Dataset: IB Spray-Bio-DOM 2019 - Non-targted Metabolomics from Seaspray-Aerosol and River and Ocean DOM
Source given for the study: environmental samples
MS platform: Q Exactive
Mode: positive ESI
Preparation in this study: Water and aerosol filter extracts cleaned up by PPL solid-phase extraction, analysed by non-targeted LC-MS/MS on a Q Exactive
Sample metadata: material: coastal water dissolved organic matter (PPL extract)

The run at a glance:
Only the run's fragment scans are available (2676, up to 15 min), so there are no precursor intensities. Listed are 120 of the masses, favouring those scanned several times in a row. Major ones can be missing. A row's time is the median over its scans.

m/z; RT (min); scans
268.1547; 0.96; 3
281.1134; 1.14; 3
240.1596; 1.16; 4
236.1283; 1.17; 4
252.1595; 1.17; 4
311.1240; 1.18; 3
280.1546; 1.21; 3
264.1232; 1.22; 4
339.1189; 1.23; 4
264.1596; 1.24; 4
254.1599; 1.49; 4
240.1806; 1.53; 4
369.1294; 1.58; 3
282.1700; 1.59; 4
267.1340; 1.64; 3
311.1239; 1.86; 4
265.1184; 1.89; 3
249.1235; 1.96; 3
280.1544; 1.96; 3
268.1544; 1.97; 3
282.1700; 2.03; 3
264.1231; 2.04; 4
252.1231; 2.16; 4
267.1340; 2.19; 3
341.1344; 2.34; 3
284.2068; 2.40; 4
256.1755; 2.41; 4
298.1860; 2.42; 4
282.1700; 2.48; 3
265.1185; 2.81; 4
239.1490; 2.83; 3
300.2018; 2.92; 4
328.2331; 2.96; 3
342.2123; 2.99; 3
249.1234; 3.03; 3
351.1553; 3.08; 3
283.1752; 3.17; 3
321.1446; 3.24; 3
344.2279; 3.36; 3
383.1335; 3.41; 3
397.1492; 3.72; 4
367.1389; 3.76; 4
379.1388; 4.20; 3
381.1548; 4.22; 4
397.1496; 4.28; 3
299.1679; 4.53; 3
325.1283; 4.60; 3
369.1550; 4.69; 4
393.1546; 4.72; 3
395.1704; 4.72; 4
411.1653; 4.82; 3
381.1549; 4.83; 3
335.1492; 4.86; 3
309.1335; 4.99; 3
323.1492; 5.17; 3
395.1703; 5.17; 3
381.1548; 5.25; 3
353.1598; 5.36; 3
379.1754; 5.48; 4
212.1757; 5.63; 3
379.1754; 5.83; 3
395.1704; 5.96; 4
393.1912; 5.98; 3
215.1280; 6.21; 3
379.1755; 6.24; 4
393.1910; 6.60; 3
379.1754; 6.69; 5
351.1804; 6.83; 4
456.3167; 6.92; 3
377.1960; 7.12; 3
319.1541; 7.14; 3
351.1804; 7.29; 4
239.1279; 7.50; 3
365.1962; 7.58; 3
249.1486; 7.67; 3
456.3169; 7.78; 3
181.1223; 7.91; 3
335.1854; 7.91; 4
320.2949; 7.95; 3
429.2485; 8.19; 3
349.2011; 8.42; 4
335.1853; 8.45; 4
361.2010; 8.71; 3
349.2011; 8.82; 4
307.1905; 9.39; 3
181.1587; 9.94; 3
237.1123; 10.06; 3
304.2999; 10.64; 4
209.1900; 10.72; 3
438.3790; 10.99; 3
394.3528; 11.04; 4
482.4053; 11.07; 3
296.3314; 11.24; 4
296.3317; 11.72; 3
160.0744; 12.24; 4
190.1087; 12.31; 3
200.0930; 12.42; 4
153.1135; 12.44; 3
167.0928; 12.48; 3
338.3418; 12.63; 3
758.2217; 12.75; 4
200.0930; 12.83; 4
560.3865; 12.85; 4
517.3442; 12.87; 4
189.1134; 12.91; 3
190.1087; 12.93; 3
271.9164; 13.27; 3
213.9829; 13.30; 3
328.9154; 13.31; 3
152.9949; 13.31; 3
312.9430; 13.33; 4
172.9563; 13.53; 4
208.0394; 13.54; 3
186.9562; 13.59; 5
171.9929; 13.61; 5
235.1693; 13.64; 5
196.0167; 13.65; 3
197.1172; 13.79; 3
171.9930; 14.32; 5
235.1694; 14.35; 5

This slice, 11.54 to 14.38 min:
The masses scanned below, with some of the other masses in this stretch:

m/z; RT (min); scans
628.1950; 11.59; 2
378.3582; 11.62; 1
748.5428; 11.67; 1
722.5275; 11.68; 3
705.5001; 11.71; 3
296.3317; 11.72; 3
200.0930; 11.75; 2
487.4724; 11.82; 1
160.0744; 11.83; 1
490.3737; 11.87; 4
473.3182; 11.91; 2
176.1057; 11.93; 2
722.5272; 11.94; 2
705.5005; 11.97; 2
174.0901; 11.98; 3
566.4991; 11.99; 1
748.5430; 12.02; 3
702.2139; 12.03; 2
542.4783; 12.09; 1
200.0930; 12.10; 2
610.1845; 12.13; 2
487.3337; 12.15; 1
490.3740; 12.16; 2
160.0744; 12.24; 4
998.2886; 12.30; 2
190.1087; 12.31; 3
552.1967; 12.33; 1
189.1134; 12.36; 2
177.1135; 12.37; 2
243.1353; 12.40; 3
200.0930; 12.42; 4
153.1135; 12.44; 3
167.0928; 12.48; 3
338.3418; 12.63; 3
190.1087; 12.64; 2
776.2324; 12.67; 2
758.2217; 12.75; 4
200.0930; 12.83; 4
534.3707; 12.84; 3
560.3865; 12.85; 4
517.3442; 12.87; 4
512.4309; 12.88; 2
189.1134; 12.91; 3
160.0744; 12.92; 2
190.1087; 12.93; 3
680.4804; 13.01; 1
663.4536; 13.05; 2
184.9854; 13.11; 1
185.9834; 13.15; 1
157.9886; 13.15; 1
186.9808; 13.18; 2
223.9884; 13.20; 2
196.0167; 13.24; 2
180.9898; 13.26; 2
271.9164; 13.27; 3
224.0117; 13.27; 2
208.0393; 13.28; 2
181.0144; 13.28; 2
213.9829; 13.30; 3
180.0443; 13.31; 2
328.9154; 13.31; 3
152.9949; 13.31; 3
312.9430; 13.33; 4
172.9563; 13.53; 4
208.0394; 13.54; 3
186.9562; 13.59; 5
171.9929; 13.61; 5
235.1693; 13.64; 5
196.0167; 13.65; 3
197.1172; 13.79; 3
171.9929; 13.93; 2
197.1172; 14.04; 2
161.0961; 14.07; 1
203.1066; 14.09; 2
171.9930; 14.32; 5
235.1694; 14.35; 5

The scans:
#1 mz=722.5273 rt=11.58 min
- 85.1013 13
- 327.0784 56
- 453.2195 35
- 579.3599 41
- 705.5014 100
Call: Tentative composition C45H73NO4P+. Estimated probability 0.51.
Peak formulas, by exact mass:
m/z 85.1013 C6H13+
m/z 327.0784 C18H16O4P+
m/z 453.2195 C27H34O4P+
m/z 579.3599 C36H52O4P+
m/z 705.5014 C45H70O4P+ (NH3 lost)
Possible structures for C45H69O4P [M+NH4]+ (probability):
tris(4-nonylphenyl) phosphate, CCCCCCCCCc1ccc(OP(=O)(Oc2ccc(CCCCCCCCC)cc2)Oc2ccc(CCCCCCCCC)cc2)cc1: 0.20
tris(2-nonylphenyl) phosphate, CCCCCCCCCc1ccccc1OP(=O)(Oc1ccccc1CCCCCCCCC)Oc1ccccc1CCCCCCCCC: 0.05
(3-nonylphenyl) bis(4-nonylphenyl) phosphate, CCCCCCCCCc1ccc(OP(=O)(Oc2ccc(CCCCCCCCC)cc2)Oc2cccc(CCCCCCCCC)c2)cc1: 0.03
CC(C)CCCCCCc1ccc(OP(=O)(Oc2ccc(CCCCCCC(C)C)cc2)Oc2ccc(CCCCCCC(C)C)cc2)cc1 (in silico): 0.03
something else: 0.69

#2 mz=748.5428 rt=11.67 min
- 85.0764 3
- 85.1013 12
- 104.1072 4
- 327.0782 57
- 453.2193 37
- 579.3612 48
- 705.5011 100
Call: Fragments with one fitting formula: 85.1013 C6H13+. Formula candidates: C47H75NO4P+ 0.19.

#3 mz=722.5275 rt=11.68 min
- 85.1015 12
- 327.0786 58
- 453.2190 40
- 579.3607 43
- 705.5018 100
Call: Tentative composition C45H73NO4P+. Estimated probability 0.51.
Peak formulas, by exact mass:
m/z 85.1015 C6H13+
m/z 327.0786 C18H16O4P+
m/z 453.2190 C27H34O4P+
m/z 579.3607 C36H52O4P+
m/z 705.5018 C45H70O4P+ (NH3 lost)
Possible structures for C45H69O4P [M+NH4]+ (probability):
tris(4-nonylphenyl) phosphate, CCCCCCCCCc1ccc(OP(=O)(Oc2ccc(CCCCCCCCC)cc2)Oc2ccc(CCCCCCCCC)cc2)cc1: 0.20
tris(2-nonylphenyl) phosphate, CCCCCCCCCc1ccccc1OP(=O)(Oc1ccccc1CCCCCCCCC)Oc1ccccc1CCCCCCCCC: 0.05
(3-nonylphenyl) bis(4-nonylphenyl) phosphate, CCCCCCCCCc1ccc(OP(=O)(Oc2ccc(CCCCCCCCC)cc2)Oc2cccc(CCCCCCCCC)c2)cc1: 0.03
CC(C)CCCCCCc1ccc(OP(=O)(Oc2ccc(CCCCCCC(C)C)cc2)Oc2ccc(CCCCCCC(C)C)cc2)cc1 (in silico): 0.03
something else: 0.69

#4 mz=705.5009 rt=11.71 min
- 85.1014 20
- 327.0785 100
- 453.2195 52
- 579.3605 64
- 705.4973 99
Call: Tentative composition C45H70O4P+. Estimated probability 0.67.
Peak formulas, by exact mass:
m/z 85.1014 C6H13+
m/z 327.0785 C18H16O4P+
m/z 453.2195 C27H34O4P+
m/z 579.3605 C36H52O4P+
m/z 705.4973 precursor
Possible structures for C45H69O4P [M+H]+ (probability):
tris(2-nonylphenyl) phosphate, CCCCCCCCCc1ccccc1OP(=O)(Oc1ccccc1CCCCCCCCC)Oc1ccccc1CCCCCCCCC: 0.09
tris[2-(7-methyloctyl)phenyl] phosphate, CC(C)CCCCCCc1ccccc1OP(=O)(Oc1ccccc1CCCCCCC(C)C)Oc1ccccc1CCCCCCC(C)C: 0.07
tris(4-nonylphenyl) phosphate, CCCCCCCCCc1ccc(OP(=O)(Oc2ccc(CCCCCCCCC)cc2)Oc2ccc(CCCCCCCCC)cc2)cc1: 0.07
CCCCCCC(C)(C)c1ccc(OP(=O)(Oc2ccc(C(C)(C)CCCCCC)cc2)Oc2ccc(C(C)(C)CCCCCC)cc2)cc1 (in silico): 0.04
something else: 0.73

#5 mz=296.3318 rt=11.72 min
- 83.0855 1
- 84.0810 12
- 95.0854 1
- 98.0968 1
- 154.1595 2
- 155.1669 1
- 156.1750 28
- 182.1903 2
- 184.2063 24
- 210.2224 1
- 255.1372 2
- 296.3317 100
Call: C20H42N+; most likely C20H42N as [M]+. No structure assigned. Estimated probability 0.78.
Peak formulas, by exact mass:
m/z 83.0855 C6H11+
m/z 84.0810 C5H10N+
m/z 154.1595 C10H20N+
m/z 156.1750 C10H22N+
m/z 182.1903 C12H24N+
m/z 184.2063 C12H26N+
m/z 296.3317 precursor

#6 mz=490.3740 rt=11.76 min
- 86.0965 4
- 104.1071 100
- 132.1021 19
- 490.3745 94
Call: Likely LDGCC 16:0, CCCCCCCCCCCCCCCC(=O)OCC(O)COC(OCC[N+](C)(C)C)C(=O)[O-] or a close isomer (C26H51NO7, [M+H]+). Estimated probability 0.84.
Peak formulas, by exact mass:
m/z 104.1071 C5H14NO+
m/z 132.1021 C6H14NO2+
m/z 490.3745 precursor

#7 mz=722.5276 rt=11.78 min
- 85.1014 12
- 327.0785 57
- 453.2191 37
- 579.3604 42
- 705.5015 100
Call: Tentative composition C45H73NO4P+. Estimated probability 0.51.
Peak formulas, by exact mass:
m/z 85.1014 C6H13+
m/z 327.0785 C18H16O4P+
m/z 453.2191 C27H34O4P+
m/z 579.3604 C36H52O4P+
m/z 705.5015 C45H70O4P+ (NH3 lost)
Possible structures for C45H69O4P [M+NH4]+ (probability):
tris(4-nonylphenyl) phosphate, CCCCCCCCCc1ccc(OP(=O)(Oc2ccc(CCCCCCCCC)cc2)Oc2ccc(CCCCCCCCC)cc2)cc1: 0.20
tris(2-nonylphenyl) phosphate, CCCCCCCCCc1ccccc1OP(=O)(Oc1ccccc1CCCCCCCCC)Oc1ccccc1CCCCCCCCC: 0.05
(3-nonylphenyl) bis(4-nonylphenyl) phosphate, CCCCCCCCCc1ccc(OP(=O)(Oc2ccc(CCCCCCCCC)cc2)Oc2cccc(CCCCCCCCC)c2)cc1: 0.03
CC(C)CCCCCCc1ccc(OP(=O)(Oc2ccc(CCCCCCC(C)C)cc2)Oc2ccc(CCCCCCC(C)C)cc2)cc1 (in silico): 0.03
something else: 0.69

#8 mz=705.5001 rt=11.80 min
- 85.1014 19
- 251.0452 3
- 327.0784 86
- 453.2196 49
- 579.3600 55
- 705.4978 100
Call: Tentative composition C45H70O4P+. Estimated probability 0.67.
Peak formulas, by exact mass:
m/z 85.1014 C6H13+
m/z 327.0784 C18H16O4P+
m/z 453.2196 C27H34O4P+
m/z 579.3600 C36H52O4P+
m/z 705.4978 precursor
Possible structures for C45H69O4P [M+H]+ (probability):
tris(2-nonylphenyl) phosphate, CCCCCCCCCc1ccccc1OP(=O)(Oc1ccccc1CCCCCCCCC)Oc1ccccc1CCCCCCCCC: 0.09
tris[2-(7-methyloctyl)phenyl] phosphate, CC(C)CCCCCCc1ccccc1OP(=O)(Oc1ccccc1CCCCCCC(C)C)Oc1ccccc1CCCCCCC(C)C: 0.07
tris(4-nonylphenyl) phosphate, CCCCCCCCCc1ccc(OP(=O)(Oc2ccc(CCCCCCCCC)cc2)Oc2ccc(CCCCCCCCC)cc2)cc1: 0.07
CCCCCCC(C)(C)c1ccc(OP(=O)(Oc2ccc(C(C)(C)CCCCCC)cc2)Oc2ccc(C(C)(C)CCCCCC)cc2)cc1 (in silico): 0.04
something else: 0.73

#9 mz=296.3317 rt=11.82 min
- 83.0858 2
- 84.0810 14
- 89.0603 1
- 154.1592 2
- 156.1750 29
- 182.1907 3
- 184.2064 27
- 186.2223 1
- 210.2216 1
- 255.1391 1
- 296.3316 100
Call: C20H42N+; most likely C20H42N as [M]+. No structure assigned. Estimated probability 0.78.
Peak formulas, by exact mass:
m/z 83.0858 C6H11+
m/z 84.0810 C5H10N+
m/z 154.1592 C10H20N+
m/z 156.1750 C10H22N+
m/z 182.1907 C12H24N+
m/z 184.2064 C12H26N+
m/z 296.3316 precursor

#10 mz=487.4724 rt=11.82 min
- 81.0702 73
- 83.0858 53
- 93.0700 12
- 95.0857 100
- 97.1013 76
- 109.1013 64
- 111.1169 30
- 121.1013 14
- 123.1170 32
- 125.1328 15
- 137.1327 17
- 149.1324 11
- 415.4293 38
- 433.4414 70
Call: [M+H]+ of C30H62O4; a weak lead is triacontane-1,3,27,29-tetrol, CC(O)CC(O)CCCCCCCCCCCCCCCCCCCCCCCC(O)CCO or something close to it. Estimated probability 0.51.
Peak formulas, by exact mass:
m/z 81.0702 C6H9+
m/z 83.0858 C6H11+
m/z 93.0700 C7H9+
m/z 95.0857 C7H11+
m/z 97.1013 C7H13+
m/z 109.1013 C8H13+
m/z 111.1169 C8H15+
m/z 121.1013 C9H13+
m/z 123.1170 C9H15+
m/z 125.1328 C9H17+
m/z 137.1327 C10H17+
m/z 149.1324 C11H17+
m/z 415.4293 C30H55+
m/z 433.4414 C30H57O+ (3 H2O lost)
Possible structures for C30H62O4 [M+H]+ (probability):
triacontane-1,3,27,29-tetrol, CC(O)CC(O)CCCCCCCCCCCCCCCCCCCCCCCC(O)CCO: 0.26
something else: 0.74

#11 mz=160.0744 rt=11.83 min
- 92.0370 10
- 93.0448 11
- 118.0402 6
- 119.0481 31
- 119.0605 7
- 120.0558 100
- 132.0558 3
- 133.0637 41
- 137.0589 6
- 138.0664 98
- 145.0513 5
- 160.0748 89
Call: Losses from the precursor: HCN to 133.0637. Fragments with one fitting formula: 120.0558 C6H6N3+, 119.0605 C7H7N2+, 118.0402 C6H4N3+, 93.0448 C5H5N2+.

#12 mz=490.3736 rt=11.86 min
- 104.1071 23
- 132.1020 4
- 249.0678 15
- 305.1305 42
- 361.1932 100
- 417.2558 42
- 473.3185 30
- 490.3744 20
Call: The ion is C26H52NO7+. This scan alone may not settle the call. Some main peaks are unassigned, so the spectrum may be mixed.

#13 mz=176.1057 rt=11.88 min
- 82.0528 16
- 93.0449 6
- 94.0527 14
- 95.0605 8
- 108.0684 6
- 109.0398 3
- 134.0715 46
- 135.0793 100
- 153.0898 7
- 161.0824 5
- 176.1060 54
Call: Fragments with one fitting formula: 161.0824 C8H9N4+, 134.0715 C7H8N3+.

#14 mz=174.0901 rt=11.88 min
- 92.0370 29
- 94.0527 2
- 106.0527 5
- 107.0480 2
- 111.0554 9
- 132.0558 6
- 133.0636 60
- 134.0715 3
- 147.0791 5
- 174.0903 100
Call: Fragments with one fitting formula: 134.0715 C7H8N3+, 132.0558 C7H6N3+.

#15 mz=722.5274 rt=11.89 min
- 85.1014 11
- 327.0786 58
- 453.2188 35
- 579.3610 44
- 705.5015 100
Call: Tentative composition C45H73NO4P+. Estimated probability 0.51.
Peak formulas, by exact mass:
m/z 85.1014 C6H13+
m/z 327.0786 C18H16O4P+
m/z 453.2188 C27H34O4P+
m/z 579.3610 C36H52O4P+
m/z 705.5015 C45H70O4P+ (NH3 lost)
Possible structures for C45H69O4P [M+NH4]+ (probability):
tris(4-nonylphenyl) phosphate, CCCCCCCCCc1ccc(OP(=O)(Oc2ccc(CCCCCCCCC)cc2)Oc2ccc(CCCCCCCCC)cc2)cc1: 0.20
tris(2-nonylphenyl) phosphate, CCCCCCCCCc1ccccc1OP(=O)(Oc1ccccc1CCCCCCCCC)Oc1ccccc1CCCCCCCCC: 0.05
(3-nonylphenyl) bis(4-nonylphenyl) phosphate, CCCCCCCCCc1ccc(OP(=O)(Oc2ccc(CCCCCCCCC)cc2)Oc2cccc(CCCCCCCCC)c2)cc1: 0.03
CC(C)CCCCCCc1ccc(OP(=O)(Oc2ccc(CCCCCCC(C)C)cc2)Oc2ccc(CCCCCCC(C)C)cc2)cc1 (in silico): 0.03
something else: 0.69

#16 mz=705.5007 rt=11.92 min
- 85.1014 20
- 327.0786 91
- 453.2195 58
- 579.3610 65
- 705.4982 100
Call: Tentative composition C45H70O4P+. Estimated probability 0.67.
Peak formulas, by exact mass:
m/z 85.1014 C6H13+
m/z 327.0786 C18H16O4P+
m/z 453.2195 C27H34O4P+
m/z 579.3610 C36H52O4P+
m/z 705.4982 precursor
Possible structures for C45H69O4P [M+H]+ (probability):
tris(2-nonylphenyl) phosphate, CCCCCCCCCc1ccccc1OP(=O)(Oc1ccccc1CCCCCCCCC)Oc1ccccc1CCCCCCCCC: 0.09
tris[2-(7-methyloctyl)phenyl] phosphate, CC(C)CCCCCCc1ccccc1OP(=O)(Oc1ccccc1CCCCCCC(C)C)Oc1ccccc1CCCCCCC(C)C: 0.07
tris(4-nonylphenyl) phosphate, CCCCCCCCCc1ccc(OP(=O)(Oc2ccc(CCCCCCCCC)cc2)Oc2ccc(CCCCCCCCC)cc2)cc1: 0.07
CCCCCCC(C)(C)c1ccc(OP(=O)(Oc2ccc(C(C)(C)CCCCCC)cc2)Oc2ccc(C(C)(C)CCCCCC)cc2)cc1 (in silico): 0.04
something else: 0.73

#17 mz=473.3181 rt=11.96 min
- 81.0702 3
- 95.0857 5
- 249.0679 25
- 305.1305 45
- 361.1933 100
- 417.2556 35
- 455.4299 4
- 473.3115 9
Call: C29H46O3P+; most likely C29H45O3P as [M+H]+. No structure assigned. Estimated probability 0.90.
Peak formulas, by exact mass:
m/z 95.0857 C7H11+
m/z 249.0679 C13H14O3P+
m/z 305.1305 C17H22O3P+
m/z 361.1933 C21H30O3P+
m/z 417.2556 C25H38O3P+ (C4H8 lost)
Possible structures for C29H45O3P [M+H]+ (probability):
CC(C)(C)c1ccc(OP(C)(=O)Oc2ccc(C(C)(C)C)cc2C(C)(C)C)c(C(C)(C)C)c1: 0.25
bis(2,4-ditert-butylphenyl) methyl phosphite, COP(Oc1ccc(C(C)(C)C)cc1C(C)(C)C)Oc1ccc(C(C)(C)C)cc1C(C)(C)C: 0.14
Cc1cc(C(C)(C)C)c(OP(O)Oc2ccc(C(C)(C)C)cc2C(C)(C)C)c(C(C)(C)C)c1: 0.11
something else: 0.50

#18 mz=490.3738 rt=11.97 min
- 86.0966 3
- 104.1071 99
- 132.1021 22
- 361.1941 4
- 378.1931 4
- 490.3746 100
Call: Likely LDGCC 16:0, CCCCCCCCCCCCCCCC(=O)OCC(O)COC(OCC[N+](C)(C)C)C(=O)[O-] or a close isomer (C26H51NO7, [M+H]+). Estimated probability 0.83.
Peak formulas, by exact mass:
m/z 104.1071 C5H14NO+
m/z 132.1021 C6H14NO2+
m/z 490.3746 precursor

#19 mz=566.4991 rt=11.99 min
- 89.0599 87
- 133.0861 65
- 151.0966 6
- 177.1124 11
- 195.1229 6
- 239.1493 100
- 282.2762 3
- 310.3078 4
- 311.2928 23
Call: Fragments with one fitting formula: 151.0966 C6H15O4+, 133.0861 C6H13O3+, 89.0599 C4H9O2+.

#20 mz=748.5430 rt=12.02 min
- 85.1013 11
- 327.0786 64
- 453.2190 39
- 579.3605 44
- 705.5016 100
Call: Fragments with one fitting formula: 85.1013 C6H13+. Formula candidates: C47H75NO4P+ 0.20.

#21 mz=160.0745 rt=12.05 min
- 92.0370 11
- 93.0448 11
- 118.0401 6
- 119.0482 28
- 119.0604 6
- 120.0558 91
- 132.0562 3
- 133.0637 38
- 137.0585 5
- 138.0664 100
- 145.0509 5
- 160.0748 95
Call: Losses from the precursor: HCN to 133.0637. Fragments with one fitting formula: 120.0558 C6H6N3+, 119.0604 C7H7N2+, 118.0401 C6H4N3+, 93.0448 C5H5N2+.

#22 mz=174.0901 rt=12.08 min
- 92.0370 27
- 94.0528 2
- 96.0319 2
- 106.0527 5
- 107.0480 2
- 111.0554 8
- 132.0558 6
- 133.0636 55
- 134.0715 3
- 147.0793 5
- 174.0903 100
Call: Fragments with one fitting formula: 134.0715 C7H8N3+, 132.0558 C7H6N3+.

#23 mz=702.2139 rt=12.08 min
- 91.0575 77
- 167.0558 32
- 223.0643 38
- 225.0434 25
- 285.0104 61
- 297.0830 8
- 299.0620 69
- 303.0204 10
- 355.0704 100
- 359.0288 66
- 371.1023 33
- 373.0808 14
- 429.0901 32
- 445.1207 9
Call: Reads as siloxane background ion. Estimated probability 0.95.

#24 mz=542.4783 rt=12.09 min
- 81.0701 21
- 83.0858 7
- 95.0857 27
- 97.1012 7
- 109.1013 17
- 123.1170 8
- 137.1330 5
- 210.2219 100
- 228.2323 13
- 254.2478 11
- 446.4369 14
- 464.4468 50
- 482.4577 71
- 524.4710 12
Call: Tentative composition C32H64NO5+. Estimated probability 0.88.
Peak formulas, by exact mass:
m/z 81.0701 C6H9+
m/z 83.0858 C6H11+
m/z 95.0857 C7H11+
m/z 97.1012 C7H13+
m/z 109.1013 C8H13+
m/z 123.1170 C9H15+
m/z 137.1330 C10H17+
m/z 210.2219 C14H28N+
m/z 228.2323 C14H30NO+
m/z 254.2478 C16H32NO+
m/z 446.4369 C30H56NO+
m/z 464.4468 C30H58NO2+ (C2H6O3 lost)
m/z 482.4577 C30H60NO3+ (C2H4O2 lost)

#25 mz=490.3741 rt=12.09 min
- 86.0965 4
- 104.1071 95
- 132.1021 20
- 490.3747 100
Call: Likely LDGCC 16:0, CCCCCCCCCCCCCCCC(=O)OCC(O)COC(OCC[N+](C)(C)C)C(=O)[O-] or a close isomer (C26H51NO7, [M+H]+). Estimated probability 0.84.
Peak formulas, by exact mass:
m/z 86.0965 C5H12N+
m/z 104.1071 C5H14NO+
m/z 132.1021 C6H14NO2+
m/z 490.3747 precursor

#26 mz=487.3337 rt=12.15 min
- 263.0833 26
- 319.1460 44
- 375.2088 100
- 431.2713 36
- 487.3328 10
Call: C30H48O3P+; most likely C30H47O3P as [M+H]+. No structure assigned. Estimated probability 0.98. Class: Benzene and substituted derivatives.
Peak formulas, by exact mass:
m/z 263.0833 C14H16O3P+
m/z 319.1460 C18H24O3P+
m/z 375.2088 C22H32O3P+
m/z 431.2713 C26H40O3P+ (C4H8 lost)
m/z 487.3328 precursor
Possible structures for C30H47O3P [M+H]+ (probability):
CCP(=O)(Oc1ccc(C(C)(C)C)cc1C(C)(C)C)Oc1ccc(C(C)(C)C)cc1C(C)(C)C (in silico): 0.08
bis(2,4-ditert-butyl-6-methylphenyl) hydrogen phosphite, Cc1cc(C(C)(C)C)cc(C(C)(C)C)c1OP(O)Oc1c(C)cc(C(C)(C)C)cc1C(C)(C)C: 0.06
bis(2,4-ditert-butylphenyl) ethyl phosphite, CCOP(Oc1ccc(C(C)(C)C)cc1C(C)(C)C)Oc1ccc(C(C)(C)C)cc1C(C)(C)C: 0.04
bis(2,6-ditert-butyl-4-methylphenyl) hydrogen phosphite, Cc1cc(C(C)(C)C)c(OP(O)Oc2c(C(C)(C)C)cc(C)cc2C(C)(C)C)c(C(C)(C)C)c1: 0.04
something else: 0.78

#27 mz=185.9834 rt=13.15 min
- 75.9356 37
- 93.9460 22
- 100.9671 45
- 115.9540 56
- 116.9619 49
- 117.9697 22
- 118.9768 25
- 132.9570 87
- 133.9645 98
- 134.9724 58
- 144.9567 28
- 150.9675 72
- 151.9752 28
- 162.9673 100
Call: Reads as inorganic or metal-containing ion. Estimated probability 0.80.

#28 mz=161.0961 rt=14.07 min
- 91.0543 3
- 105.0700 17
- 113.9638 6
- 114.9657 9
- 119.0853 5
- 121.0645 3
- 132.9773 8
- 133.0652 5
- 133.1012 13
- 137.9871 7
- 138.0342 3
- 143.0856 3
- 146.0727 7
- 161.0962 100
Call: The ion is C11H13O+. Possibly formed in the source. Estimated probability 1.00.
Peak formulas, by exact mass:
m/z 91.0543 C7H7+ (C4H6O lost)
m/z 105.0700 C8H9+ (C3H4O lost)
m/z 119.0853 C9H11+ (C2H2O lost)
m/z 121.0645 C8H9O+ (C3H4 lost)
m/z 133.0652 C9H9O+ (C2H4 lost)
m/z 133.1012 C10H13+ (CO lost)
m/z 143.0856 C11H11+ (H2O lost)
m/z 146.0727 C10H10O+•
m/z 161.0962 precursor

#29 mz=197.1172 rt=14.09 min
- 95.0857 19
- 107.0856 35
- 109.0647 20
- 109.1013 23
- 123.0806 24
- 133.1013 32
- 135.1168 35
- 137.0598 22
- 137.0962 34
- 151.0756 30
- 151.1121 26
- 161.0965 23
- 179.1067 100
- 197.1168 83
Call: Likely Loliolide, CC1(C)CC(O)CC2(C)OC(=O)C=C12 or a close isomer (C11H16O3, [M+H]+). Estimated probability 0.77.
Peak formulas, by exact mass:
m/z 95.0857 C7H11+
m/z 107.0856 C8H11+ (C3H6O3 lost)
m/z 109.0647 C7H9O+ (C4H8O2 lost)
m/z 109.1013 C8H13+ (C3H4O3 lost)
m/z 123.0806 C8H11O+ (C3H6O2 lost)
m/z 133.1013 C10H13+ (CH2O2 + H2O lost)
m/z 135.1168 C10H15+ (CH2O3 lost)
m/z 137.0598 C8H9O2+ (C3H8O lost)
m/z 137.0962 C9H13O+ (C2H4O2 lost)
m/z 151.0756 C9H11O2+ (C2H6O lost)
m/z 151.1121 C10H15O+ (CH2O2 lost)
m/z 161.0965 C11H13O+ (2 H2O lost)
m/z 179.1067 C11H15O2+ (H2O lost)
m/z 197.1168 precursor
Possible structures for C11H16O3 [M+H]+ (probability):
Loliolide, CC1(C)CC(O)CC2(C)OC(=O)C=C12: 0.41
something else: 0.59

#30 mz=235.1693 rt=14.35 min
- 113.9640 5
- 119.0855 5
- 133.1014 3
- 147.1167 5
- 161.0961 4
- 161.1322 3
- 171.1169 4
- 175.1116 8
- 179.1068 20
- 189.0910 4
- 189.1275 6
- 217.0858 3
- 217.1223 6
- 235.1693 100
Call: C15H23O2+; most likely C15H22O2 as [M+H]+. No structure assigned. Estimated probability 0.81.
Peak formulas, by exact mass:
m/z 119.0855 C9H11+
m/z 133.1014 C10H13+
m/z 147.1167 C11H15+ (C4H8O2 lost)
m/z 161.0961 C11H13O+ (C4H10O lost)
m/z 161.1322 C12H17+ (C3H6O2 lost)
m/z 171.1169 C13H15+
m/z 175.1116 C12H15O+ (C3H8O lost)
m/z 179.1068 C11H15O2+ (C4H8 lost)
m/z 189.1275 C13H17O+ (C2H6O lost)
m/z 235.1693 precursor

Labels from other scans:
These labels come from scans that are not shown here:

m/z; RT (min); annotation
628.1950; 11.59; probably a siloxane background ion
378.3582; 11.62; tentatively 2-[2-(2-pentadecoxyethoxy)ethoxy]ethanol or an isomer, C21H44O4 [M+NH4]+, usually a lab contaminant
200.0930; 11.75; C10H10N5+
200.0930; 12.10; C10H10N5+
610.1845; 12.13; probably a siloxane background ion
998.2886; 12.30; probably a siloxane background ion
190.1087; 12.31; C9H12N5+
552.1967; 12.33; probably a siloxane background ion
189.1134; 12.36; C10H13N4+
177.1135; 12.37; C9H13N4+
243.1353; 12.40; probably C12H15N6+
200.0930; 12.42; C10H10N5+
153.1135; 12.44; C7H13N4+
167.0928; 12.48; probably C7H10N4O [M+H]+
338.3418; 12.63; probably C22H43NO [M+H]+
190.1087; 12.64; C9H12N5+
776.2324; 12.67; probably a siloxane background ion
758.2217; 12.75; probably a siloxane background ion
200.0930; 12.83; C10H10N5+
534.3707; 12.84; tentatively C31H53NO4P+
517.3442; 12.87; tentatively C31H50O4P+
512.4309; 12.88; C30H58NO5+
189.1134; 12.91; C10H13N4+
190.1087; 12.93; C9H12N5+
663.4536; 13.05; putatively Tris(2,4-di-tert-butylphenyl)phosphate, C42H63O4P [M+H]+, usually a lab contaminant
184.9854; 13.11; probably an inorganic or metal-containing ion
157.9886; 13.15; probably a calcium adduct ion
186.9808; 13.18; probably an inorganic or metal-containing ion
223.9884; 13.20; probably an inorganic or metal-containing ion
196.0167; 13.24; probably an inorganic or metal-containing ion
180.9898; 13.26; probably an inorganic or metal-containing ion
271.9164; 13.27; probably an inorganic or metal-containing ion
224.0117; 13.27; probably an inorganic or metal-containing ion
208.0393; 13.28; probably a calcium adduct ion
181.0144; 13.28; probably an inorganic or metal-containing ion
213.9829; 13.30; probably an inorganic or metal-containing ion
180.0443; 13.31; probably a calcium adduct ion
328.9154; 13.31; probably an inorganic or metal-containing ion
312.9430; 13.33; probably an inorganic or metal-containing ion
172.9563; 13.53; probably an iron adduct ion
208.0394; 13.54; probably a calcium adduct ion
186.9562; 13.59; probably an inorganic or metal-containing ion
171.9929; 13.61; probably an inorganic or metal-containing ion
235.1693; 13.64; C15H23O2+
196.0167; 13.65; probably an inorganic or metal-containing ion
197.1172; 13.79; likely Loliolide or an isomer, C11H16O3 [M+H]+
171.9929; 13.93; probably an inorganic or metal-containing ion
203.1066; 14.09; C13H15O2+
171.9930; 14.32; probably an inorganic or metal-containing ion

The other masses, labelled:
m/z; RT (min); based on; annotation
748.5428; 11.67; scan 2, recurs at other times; no label (perhaps background, or a peak's tail)
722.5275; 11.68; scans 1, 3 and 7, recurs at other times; tentatively C45H73NO4P+ (perhaps background, or a peak's tail)
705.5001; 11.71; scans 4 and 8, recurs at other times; tentatively C45H70O4P+ (perhaps background, or a peak's tail)
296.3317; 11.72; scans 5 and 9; probably C20H42N [M]+
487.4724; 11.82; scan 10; tentatively triacontane-1,3,27,29-tetrol or an isomer, C30H62O4 [M+H]+
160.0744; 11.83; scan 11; no label
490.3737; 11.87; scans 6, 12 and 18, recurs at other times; likely LDGCC 16:0 or an isomer, C26H51NO7 [M+H]+ (perhaps background, or a peak's tail)
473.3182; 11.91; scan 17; probably C29H45O3P [M+H]+
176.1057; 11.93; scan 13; no label
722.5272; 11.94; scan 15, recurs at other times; tentatively C45H73NO4P+ (perhaps background, or a peak's tail)
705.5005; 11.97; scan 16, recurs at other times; tentatively C45H70O4P+ (perhaps background, or a peak's tail)
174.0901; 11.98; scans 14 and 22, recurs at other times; no label (perhaps background, or a peak's tail)
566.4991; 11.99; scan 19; no label
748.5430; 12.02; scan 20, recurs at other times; no label (perhaps background, or a peak's tail)
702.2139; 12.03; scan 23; probably a siloxane background ion
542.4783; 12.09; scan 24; tentatively C32H64NO5+
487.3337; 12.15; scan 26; probably C30H47O3P [M+H]+
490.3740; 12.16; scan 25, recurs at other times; likely LDGCC 16:0 or an isomer, C26H51NO7 [M+H]+ (perhaps background, or a peak's tail)
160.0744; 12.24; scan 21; no label
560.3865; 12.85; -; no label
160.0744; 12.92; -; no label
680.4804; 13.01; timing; probably [M+NH4]+ of the molecule that gives 663.4536 (putatively Tris(2,4-di-tert-butylphenyl)phosphate), usually a lab contaminant
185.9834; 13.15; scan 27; probably an inorganic or metal-containing ion
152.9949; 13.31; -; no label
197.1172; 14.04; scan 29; likely Loliolide or an isomer, C11H16O3 [M+H]+
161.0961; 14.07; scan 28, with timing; probably [M+H-2H2O]+ of the molecule that gives 197.1172 (likely Loliolide or an isomer)
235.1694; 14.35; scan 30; probably C15H22O2 [M+H]+

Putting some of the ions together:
- At 13.05 min, 2 masses probably come from one molecule, putatively Tris(2,4-di-tert-butylphenyl)phosphate (C42H63O4P), usually a lab contaminant: 663.4536 [M+H]+ and 680.4804 [M+NH4]+.
- At 14.04 min, 2 masses probably come from one molecule, likely Loliolide or an isomer (C11H16O3): 197.1172 [M+H]+ and 161.0961 [M+H-2H2O]+.